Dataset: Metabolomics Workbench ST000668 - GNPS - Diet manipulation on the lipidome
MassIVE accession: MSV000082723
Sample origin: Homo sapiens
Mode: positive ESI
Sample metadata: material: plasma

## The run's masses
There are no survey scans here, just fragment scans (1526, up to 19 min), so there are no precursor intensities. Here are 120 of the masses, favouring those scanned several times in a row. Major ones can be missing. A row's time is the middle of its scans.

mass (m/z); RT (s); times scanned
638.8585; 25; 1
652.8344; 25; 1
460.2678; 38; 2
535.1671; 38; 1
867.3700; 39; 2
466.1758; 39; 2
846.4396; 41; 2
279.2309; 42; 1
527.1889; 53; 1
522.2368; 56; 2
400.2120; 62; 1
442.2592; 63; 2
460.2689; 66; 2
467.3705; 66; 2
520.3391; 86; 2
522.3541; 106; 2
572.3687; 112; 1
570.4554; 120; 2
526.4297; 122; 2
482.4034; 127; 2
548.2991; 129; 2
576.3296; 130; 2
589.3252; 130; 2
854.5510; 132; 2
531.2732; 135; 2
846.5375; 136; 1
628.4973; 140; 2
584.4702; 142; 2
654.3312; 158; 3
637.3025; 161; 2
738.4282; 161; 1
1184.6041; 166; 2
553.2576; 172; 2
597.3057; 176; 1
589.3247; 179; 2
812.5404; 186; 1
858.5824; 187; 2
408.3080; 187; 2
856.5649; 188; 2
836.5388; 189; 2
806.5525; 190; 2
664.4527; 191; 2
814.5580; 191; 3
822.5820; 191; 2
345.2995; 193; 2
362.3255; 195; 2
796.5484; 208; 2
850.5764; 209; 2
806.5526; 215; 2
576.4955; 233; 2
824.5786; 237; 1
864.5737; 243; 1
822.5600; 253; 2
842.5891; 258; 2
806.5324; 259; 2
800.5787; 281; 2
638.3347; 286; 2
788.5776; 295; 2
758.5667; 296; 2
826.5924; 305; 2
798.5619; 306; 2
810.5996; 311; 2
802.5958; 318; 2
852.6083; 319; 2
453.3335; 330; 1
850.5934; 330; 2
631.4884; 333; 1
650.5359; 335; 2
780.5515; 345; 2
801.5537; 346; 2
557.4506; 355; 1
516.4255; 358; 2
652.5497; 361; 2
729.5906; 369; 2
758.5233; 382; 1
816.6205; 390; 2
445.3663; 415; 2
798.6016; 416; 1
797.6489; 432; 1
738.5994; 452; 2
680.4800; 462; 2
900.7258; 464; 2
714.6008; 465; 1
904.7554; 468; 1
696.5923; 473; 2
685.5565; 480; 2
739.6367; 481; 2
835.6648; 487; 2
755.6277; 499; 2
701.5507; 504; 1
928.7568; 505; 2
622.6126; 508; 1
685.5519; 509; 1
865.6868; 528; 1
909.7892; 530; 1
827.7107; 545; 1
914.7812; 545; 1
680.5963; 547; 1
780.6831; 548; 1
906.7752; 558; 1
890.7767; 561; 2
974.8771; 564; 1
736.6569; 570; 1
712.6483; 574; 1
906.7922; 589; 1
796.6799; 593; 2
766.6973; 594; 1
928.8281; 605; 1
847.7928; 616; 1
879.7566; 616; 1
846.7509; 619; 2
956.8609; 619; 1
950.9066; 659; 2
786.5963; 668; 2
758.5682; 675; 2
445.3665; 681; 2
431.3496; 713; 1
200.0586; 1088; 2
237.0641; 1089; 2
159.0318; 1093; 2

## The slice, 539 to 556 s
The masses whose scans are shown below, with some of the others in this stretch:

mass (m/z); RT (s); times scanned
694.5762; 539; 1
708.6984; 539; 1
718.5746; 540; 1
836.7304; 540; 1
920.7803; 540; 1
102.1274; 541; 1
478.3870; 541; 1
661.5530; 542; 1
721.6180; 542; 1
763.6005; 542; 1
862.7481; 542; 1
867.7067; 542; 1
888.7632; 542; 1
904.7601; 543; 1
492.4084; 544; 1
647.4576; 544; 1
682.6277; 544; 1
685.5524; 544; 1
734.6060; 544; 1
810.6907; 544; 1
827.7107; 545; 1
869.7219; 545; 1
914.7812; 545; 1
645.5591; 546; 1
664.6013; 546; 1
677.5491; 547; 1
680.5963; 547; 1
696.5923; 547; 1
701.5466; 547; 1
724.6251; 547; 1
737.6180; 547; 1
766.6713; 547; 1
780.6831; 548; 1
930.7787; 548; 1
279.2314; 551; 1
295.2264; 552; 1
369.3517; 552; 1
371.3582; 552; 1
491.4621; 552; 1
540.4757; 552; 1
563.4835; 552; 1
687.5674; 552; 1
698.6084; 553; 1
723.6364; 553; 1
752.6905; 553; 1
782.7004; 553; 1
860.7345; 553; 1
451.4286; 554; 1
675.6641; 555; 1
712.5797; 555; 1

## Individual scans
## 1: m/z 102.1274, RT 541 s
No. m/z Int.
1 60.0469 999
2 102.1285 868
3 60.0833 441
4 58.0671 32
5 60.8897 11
Ion formula probably C6H16N+. Much of the strong signal is not assigned to this ion.

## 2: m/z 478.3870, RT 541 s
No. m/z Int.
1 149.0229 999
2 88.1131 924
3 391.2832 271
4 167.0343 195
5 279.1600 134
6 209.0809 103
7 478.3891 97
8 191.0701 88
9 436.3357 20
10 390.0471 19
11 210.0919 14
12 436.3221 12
Ion formula probably C29H52NO4+. Confidence 0.83.
Fragment ions:
  149.0229 C8H5O3+
  167.0343 C8H7O4+
  191.0701 C11H11O3+
  209.0809 C11H13O4+
  279.1600 C16H23O4+
  391.2832 C24H39O4+ (loss of C5H13N)
  478.3891 C29H52NO4+ (precursor)

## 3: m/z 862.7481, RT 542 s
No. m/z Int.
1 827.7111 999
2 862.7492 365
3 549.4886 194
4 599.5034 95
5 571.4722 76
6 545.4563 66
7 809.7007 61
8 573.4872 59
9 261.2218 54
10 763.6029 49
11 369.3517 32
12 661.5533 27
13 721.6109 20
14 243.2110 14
Ion C53H100NO7+, likely [M+NH4]+ of C53H96O7; structure open. Confidence 0.93.
Fragment ions:
  261.2218 C18H29O+
  545.4563 C35H61O4+
  549.4886 C35H65O4+
  573.4872 C37H65O4+
  809.7007 C53H93O5+ (loss of 2 H2O + NH3)
  827.7111 C53H95O6+ (loss of H2O + NH3)
  862.7492 C53H100NO7+ (precursor)

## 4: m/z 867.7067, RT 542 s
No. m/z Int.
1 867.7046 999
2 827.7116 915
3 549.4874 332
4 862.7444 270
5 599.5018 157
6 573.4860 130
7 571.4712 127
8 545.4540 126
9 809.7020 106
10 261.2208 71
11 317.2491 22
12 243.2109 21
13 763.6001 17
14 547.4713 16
Comes out with scan 3, and the two masses fit one molecule, C53H96O7, as [M+NH4]+ there and [M+Na]+ here. That would make the ion C53H96NaO7+.
Fragment ions:
  261.2208 C18H29O+
  867.7046 C53H96NaO7+ (precursor)

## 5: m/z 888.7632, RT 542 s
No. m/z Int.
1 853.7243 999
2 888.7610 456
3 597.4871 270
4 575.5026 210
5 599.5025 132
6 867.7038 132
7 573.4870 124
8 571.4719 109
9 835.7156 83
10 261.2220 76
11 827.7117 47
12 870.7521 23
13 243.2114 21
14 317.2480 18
Ion C55H102NO7+, likely [M+NH4]+ of C55H98O7; structure open. Confidence 0.98. Class: Glycerolipids.
Fragment ions:
  261.2220 C18H29O+
  571.4719 C37H63O4+
  573.4870 C37H65O4+
  575.5026 C37H67O4+
  599.5025 C39H67O4+
  827.7117 C53H95O6+ (loss of C2H7NO)
  835.7156 C55H95O5+ (loss of 2 H2O + NH3)
  853.7243 C55H97O6+ (loss of H2O + NH3)
  888.7610 C55H102NO7+ (precursor)

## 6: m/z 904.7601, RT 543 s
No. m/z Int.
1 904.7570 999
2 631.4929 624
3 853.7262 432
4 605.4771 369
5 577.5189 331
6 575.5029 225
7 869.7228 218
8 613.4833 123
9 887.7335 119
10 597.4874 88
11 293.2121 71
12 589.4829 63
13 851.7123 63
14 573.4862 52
Ion formula probably C55H102NO8+.
Fragment ions:
  293.2121 C18H29O3+
  573.4862 C37H65O4+
  575.5029 C37H67O4+
  577.5189 C37H69O4+
  589.4829 C37H65O5+
  605.4771 C37H65O6+
  631.4929 C39H67O6+
  851.7123 C55H95O6+ (loss of 2 H2O + NH3)
  869.7228 C55H97O7+ (loss of H2O + NH3)
  887.7335 C55H99O8+ (loss of NH3)
  904.7570 C55H102NO8+ (precursor)

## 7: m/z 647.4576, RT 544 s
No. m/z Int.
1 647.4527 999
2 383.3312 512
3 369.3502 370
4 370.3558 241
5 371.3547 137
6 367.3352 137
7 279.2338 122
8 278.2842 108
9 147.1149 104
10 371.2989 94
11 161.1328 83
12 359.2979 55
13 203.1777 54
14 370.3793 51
Fragments with one fitting formula: 161.1328 C12H17+.

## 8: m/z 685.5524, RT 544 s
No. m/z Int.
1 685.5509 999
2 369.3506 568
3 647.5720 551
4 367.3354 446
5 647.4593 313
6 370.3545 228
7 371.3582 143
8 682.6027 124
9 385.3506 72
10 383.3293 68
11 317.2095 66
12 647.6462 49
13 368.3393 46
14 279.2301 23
[M+Na]+ of C45H74O3; a weak lead is CCCc1oc(CCCCCCCCC(=O)OC2CCC3(C)C(=CCC4C3CCC3(C)C(C(C)CCCC(C)C)CCC43)C2)c(C)c1C or something close to it. Confidence 0.52. Class: Steroids and steroid derivatives. This ion alone may not settle the call.
Fragment ions:
  367.3354 C27H43+
  685.5509 C45H74NaO3+ (precursor)

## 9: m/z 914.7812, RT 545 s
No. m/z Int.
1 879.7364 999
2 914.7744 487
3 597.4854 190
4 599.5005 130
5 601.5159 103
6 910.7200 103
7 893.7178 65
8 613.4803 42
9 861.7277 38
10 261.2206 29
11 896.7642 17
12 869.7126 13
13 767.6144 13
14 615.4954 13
Ion formula probably C57H104NO7+.
Fragment ions:
  597.4854 C39H65O4+
  599.5005 C39H67O4+
  601.5159 C39H69O4+
  613.4803 C39H65O5+
  879.7364 C57H99O6+ (loss of H2O + NH3)
  914.7744 C57H104NO7+ (precursor)

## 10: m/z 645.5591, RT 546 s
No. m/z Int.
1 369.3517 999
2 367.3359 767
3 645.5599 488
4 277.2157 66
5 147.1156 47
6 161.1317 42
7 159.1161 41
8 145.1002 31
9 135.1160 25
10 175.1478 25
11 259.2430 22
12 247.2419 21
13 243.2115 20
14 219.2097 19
A weak lead: CE 18:4, C45H72O2, [M+H]+. Confidence 0.59.
Fragment ions:
  147.1156 C11H15+
  159.1161 C12H15+
  161.1317 C12H17+
  277.2157 C18H29O2+
  367.3359 C27H43+
  369.3517 C27H45+
  645.5599 C45H73O2+ (precursor)

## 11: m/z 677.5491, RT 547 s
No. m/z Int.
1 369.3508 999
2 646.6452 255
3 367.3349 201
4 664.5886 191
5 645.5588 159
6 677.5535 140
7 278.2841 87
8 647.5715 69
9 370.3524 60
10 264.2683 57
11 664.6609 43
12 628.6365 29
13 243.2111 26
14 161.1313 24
Ion formula probably C45H73O4+. Confidence 0.68.
Fragment ions:
  367.3349 C27H43+
  369.3508 C27H45+
  677.5535 C45H73O4+ (precursor)

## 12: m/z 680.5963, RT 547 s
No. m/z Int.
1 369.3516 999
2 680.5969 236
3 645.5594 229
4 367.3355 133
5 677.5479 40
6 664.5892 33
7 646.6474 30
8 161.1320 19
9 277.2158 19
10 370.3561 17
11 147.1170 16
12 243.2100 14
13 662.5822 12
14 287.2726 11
Elutes with scan 8, and together they fit one molecule, C45H74O3, as [M+Na]+ there and [M+NH4]+ here. So this ion is probably C45H78NO3+.
Fragment ions:
  367.3355 C27H43+
  369.3516 C27H45+
  645.5594 C45H73O2+ (loss of H2O + NH3)
  680.5969 C45H78NO3+ (precursor)

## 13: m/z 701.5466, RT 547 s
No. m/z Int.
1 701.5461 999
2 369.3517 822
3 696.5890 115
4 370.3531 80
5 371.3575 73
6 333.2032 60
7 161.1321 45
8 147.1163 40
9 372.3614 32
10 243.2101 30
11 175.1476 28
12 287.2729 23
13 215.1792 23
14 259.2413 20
Ion C45H74NaO4+, likely [M+Na]+ of C45H74O4; structure open. This ion alone may not settle the call. Confidence 0.92.
Fragment ions:
  147.1163 C11H15+
  161.1321 C12H17+
  369.3517 C27H45+
  701.5461 C45H74NaO4+ (precursor)

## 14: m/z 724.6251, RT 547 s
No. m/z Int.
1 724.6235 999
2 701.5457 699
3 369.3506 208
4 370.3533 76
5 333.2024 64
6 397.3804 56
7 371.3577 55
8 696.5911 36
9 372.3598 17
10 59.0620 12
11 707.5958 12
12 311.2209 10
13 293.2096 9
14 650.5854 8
Ion C47H82NO4+, likely [M+NH4]+ of C47H78O4; structure open.

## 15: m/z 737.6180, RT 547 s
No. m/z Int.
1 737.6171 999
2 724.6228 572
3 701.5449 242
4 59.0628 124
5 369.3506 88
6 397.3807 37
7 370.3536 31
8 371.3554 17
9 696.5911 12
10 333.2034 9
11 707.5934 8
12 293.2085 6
Ion formula C47H81N2O4+; adduct and structure open. This ion alone may not settle the call.

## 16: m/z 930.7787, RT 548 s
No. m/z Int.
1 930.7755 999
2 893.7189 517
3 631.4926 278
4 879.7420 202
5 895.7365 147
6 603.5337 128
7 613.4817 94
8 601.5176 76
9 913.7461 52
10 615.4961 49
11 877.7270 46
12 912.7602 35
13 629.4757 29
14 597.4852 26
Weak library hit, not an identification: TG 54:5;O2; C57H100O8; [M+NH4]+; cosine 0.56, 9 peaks.

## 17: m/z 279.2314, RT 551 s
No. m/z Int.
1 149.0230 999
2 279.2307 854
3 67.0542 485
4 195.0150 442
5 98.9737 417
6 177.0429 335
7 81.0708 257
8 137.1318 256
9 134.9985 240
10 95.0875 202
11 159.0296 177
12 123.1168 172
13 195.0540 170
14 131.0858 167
Fragments with one fitting formula: 137.1318 C10H17+, 123.1168 C9H15+, 67.0542 C5H7+.

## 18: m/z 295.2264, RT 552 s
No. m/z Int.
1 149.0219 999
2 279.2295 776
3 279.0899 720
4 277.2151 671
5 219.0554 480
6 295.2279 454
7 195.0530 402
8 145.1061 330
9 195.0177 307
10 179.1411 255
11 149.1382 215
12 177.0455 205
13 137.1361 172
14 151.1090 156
Ion formula C18H31O3+; adduct and structure open. Much of the strong signal is not assigned to this ion.

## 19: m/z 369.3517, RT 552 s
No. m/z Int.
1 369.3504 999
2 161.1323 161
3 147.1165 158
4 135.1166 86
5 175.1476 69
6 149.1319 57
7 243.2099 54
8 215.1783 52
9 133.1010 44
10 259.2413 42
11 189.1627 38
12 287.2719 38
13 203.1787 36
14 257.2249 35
Ion formula C27H45+; adduct and structure open. Confidence 1.00. Class: Steroids and steroid derivatives. Possibly formed in the source.
Fragment ions:
  133.1010 C10H13+
  135.1166 C10H15+
  147.1165 C11H15+
  149.1319 C11H17+
  161.1323 C12H17+
  175.1476 C13H19+
  189.1627 C14H21+
  203.1787 C15H23+
  215.1783 C16H23+
  243.2099 C18H27+
  257.2249 C19H29+
  259.2413 C19H31+
  287.2719 C21H35+ (loss of C6H10)
  369.3504 C27H45+ (precursor)

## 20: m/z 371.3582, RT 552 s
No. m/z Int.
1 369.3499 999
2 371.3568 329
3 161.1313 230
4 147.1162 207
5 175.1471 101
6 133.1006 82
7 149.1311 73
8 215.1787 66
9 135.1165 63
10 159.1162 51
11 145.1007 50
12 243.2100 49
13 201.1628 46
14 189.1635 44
Fragments with one fitting formula: 161.1313 C12H17+, 159.1162 C12H15+, 147.1162 C11H15+, 135.1165 C10H15+, 133.1006 C10H13+.

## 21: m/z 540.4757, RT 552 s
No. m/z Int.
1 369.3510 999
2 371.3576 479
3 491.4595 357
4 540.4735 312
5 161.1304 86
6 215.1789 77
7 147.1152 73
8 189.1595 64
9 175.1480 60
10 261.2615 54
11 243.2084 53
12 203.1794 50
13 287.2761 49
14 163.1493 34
Ion formula probably C36H62NO2+. Confidence 0.83.
Fragment ions:
  175.1480 C13H19+
  203.1794 C15H23+
  215.1789 C16H23+
  369.3510 C27H45+
  540.4735 C36H62NO2+ (precursor)

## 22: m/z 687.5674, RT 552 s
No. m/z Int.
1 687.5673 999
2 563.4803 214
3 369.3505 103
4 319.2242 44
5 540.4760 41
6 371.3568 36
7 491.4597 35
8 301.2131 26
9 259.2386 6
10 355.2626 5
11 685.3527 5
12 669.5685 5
A weak lead: CE 18:2;O, C45H76O3, [M+Na]+. Confidence 0.57.
Fragment ions:
  301.2131 C18H30NaO2+
  687.5673 C45H76NaO3+ (precursor)

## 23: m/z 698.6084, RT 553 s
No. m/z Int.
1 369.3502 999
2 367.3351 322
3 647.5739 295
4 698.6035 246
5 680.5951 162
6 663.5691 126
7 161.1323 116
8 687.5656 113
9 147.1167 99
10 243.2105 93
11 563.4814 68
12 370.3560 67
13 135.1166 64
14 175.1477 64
Ion C45H80NO4+, likely [M+NH4]+ of C45H76O4; structure open. Confidence 0.92. Class: Steroids and steroid derivatives.
Fragment ions:
  135.1166 C10H15+
  147.1167 C11H15+
  161.1323 C12H17+
  175.1477 C13H19+
  243.2105 C18H27+
  367.3351 C27H43+
  369.3502 C27H45+
  663.5691 C45H75O3+ (loss of H2O + NH3)
  680.5951 C45H78NO3+ (loss of H2O)
  698.6035 C45H80NO4+ (precursor)

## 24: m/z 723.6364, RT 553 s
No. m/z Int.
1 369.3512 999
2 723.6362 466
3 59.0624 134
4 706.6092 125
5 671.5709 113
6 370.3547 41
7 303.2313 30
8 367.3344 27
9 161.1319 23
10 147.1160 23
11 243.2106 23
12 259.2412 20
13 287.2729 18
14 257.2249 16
Ion formula probably C47H83N2O3+. This ion alone may not settle the call. Confidence 0.89.
Fragment ions:
  369.3512 C27H45+
  706.6092 C47H80NO3+ (loss of NH3)
  723.6362 C47H83N2O3+ (precursor)

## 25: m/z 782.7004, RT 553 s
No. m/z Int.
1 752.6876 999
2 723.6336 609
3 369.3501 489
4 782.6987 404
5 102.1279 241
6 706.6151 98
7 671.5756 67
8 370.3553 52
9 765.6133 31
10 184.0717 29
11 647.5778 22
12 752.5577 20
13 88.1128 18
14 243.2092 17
Losses from the precursor: CH2O to 752.6876. Fragments with one fitting formula: 102.1279 C6H16N+.

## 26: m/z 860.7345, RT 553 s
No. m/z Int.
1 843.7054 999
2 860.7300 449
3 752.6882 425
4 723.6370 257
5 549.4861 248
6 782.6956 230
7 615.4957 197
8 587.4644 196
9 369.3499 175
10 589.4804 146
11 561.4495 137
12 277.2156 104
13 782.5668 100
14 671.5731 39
Ion formula C53H98NO7+; adduct and structure open. Confidence 0.99. Class: Glycerolipids.
Fragment ions:
  277.2156 C18H29O2+
  369.3499 C27H45+
  549.4861 C35H65O4+
  561.4495 C35H61O5+
  587.4644 C37H63O5+
  589.4804 C37H65O5+
  615.4957 C39H67O5+
  752.6882 C50H90NO3+
  843.7054 C53H95O7+ (loss of NH3)
  860.7300 C53H98NO7+ (precursor)

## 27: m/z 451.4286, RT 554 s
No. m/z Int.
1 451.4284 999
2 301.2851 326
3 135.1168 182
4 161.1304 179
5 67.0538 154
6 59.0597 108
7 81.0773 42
Fragments with one fitting formula: 135.1168 C10H15+, 67.0538 C5H7+, 59.0597 C2H7N2+.

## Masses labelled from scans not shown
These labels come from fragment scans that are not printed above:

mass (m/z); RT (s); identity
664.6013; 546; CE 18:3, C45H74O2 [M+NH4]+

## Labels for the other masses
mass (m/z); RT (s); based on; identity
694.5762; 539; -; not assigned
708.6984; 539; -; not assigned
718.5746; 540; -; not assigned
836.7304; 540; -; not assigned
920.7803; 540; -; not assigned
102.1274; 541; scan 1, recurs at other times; tentatively C6H16N+ (the spectrum may be mixed) (perhaps background, or a peak's tail)
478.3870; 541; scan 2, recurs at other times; tentatively C29H52NO4+ (perhaps background, or a peak's tail)
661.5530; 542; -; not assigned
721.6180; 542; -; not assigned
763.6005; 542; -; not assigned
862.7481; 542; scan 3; probably C53H96O7 [M+NH4]+
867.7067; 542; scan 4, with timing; probably [M+Na]+ of the molecule that gives 862.7481 (C53H96O7)
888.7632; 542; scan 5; probably C55H98O7 [M+NH4]+
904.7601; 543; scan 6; tentatively C55H102NO8+
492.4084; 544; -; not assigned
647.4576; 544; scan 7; not assigned
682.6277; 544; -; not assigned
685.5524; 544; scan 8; tentatively CCCc1oc(CCCCCCCCC(=O)OC2CCC3(C)C(=CCC4C3CCC3(C)C(C(C)CCCC(C)C)CCC43)C2)c(C)c1C or an isomer, C45H74O3 [M+Na]+
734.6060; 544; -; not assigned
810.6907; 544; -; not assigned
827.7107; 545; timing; probably [M+H-H2O]+ of the molecule that gives 862.7481 (C53H96O7)
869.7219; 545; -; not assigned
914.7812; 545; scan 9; tentatively C57H104NO7+
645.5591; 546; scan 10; tentatively CE 18:4, C45H72O2 [M+H]+
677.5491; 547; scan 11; tentatively C45H73O4+
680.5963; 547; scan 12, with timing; probably [M+NH4]+ of the molecule that gives 685.5524 (C45H74O3)
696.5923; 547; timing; probably [M+NH4]+ of the molecule that gives 701.5466 (C45H74O4)
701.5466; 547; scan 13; probably C45H74O4 [M+Na]+
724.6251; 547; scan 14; probably C47H78O4 [M+NH4]+
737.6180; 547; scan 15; probably C47H81N2O4+
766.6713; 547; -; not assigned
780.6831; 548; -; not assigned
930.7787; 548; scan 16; not assigned
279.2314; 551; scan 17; not assigned
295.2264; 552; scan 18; probably C18H31O3+ (the spectrum may be mixed)
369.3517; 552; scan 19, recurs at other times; C27H45+ (perhaps background, or a peak's tail)
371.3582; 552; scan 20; not assigned
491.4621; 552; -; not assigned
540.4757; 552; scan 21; tentatively C36H62NO2+
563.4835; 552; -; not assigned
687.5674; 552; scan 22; tentatively CE 18:2;O, C45H76O3 [M+Na]+
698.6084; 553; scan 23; probably C45H76O4 [M+NH4]+
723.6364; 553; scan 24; tentatively C47H83N2O3+
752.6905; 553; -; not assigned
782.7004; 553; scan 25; not assigned
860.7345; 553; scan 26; C53H98NO7+
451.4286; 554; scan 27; not assigned
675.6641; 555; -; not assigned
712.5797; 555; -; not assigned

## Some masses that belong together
- At 542 s, 3 masses probably come from one molecule, C53H96O7: 862.7481 [M+NH4]+, 867.7067 [M+Na]+ and 827.7107 [M+H-H2O]+.
- At 544 s, 2 masses probably come from one molecule, tentatively CCCc1oc(CCCCCCCCC(=O)OC2CCC3(C)C(=CCC4C3CCC3(C)C(C(C)CCCC(C)C)CCC43)C2)c(C)c1C or an isomer (C45H74O3): 685.5524 [M+Na]+ and 680.5963 [M+NH4]+.
- At 547 s, 2 masses probably come from one molecule, C45H74O4: 701.5466 [M+Na]+ and 696.5923 [M+NH4]+.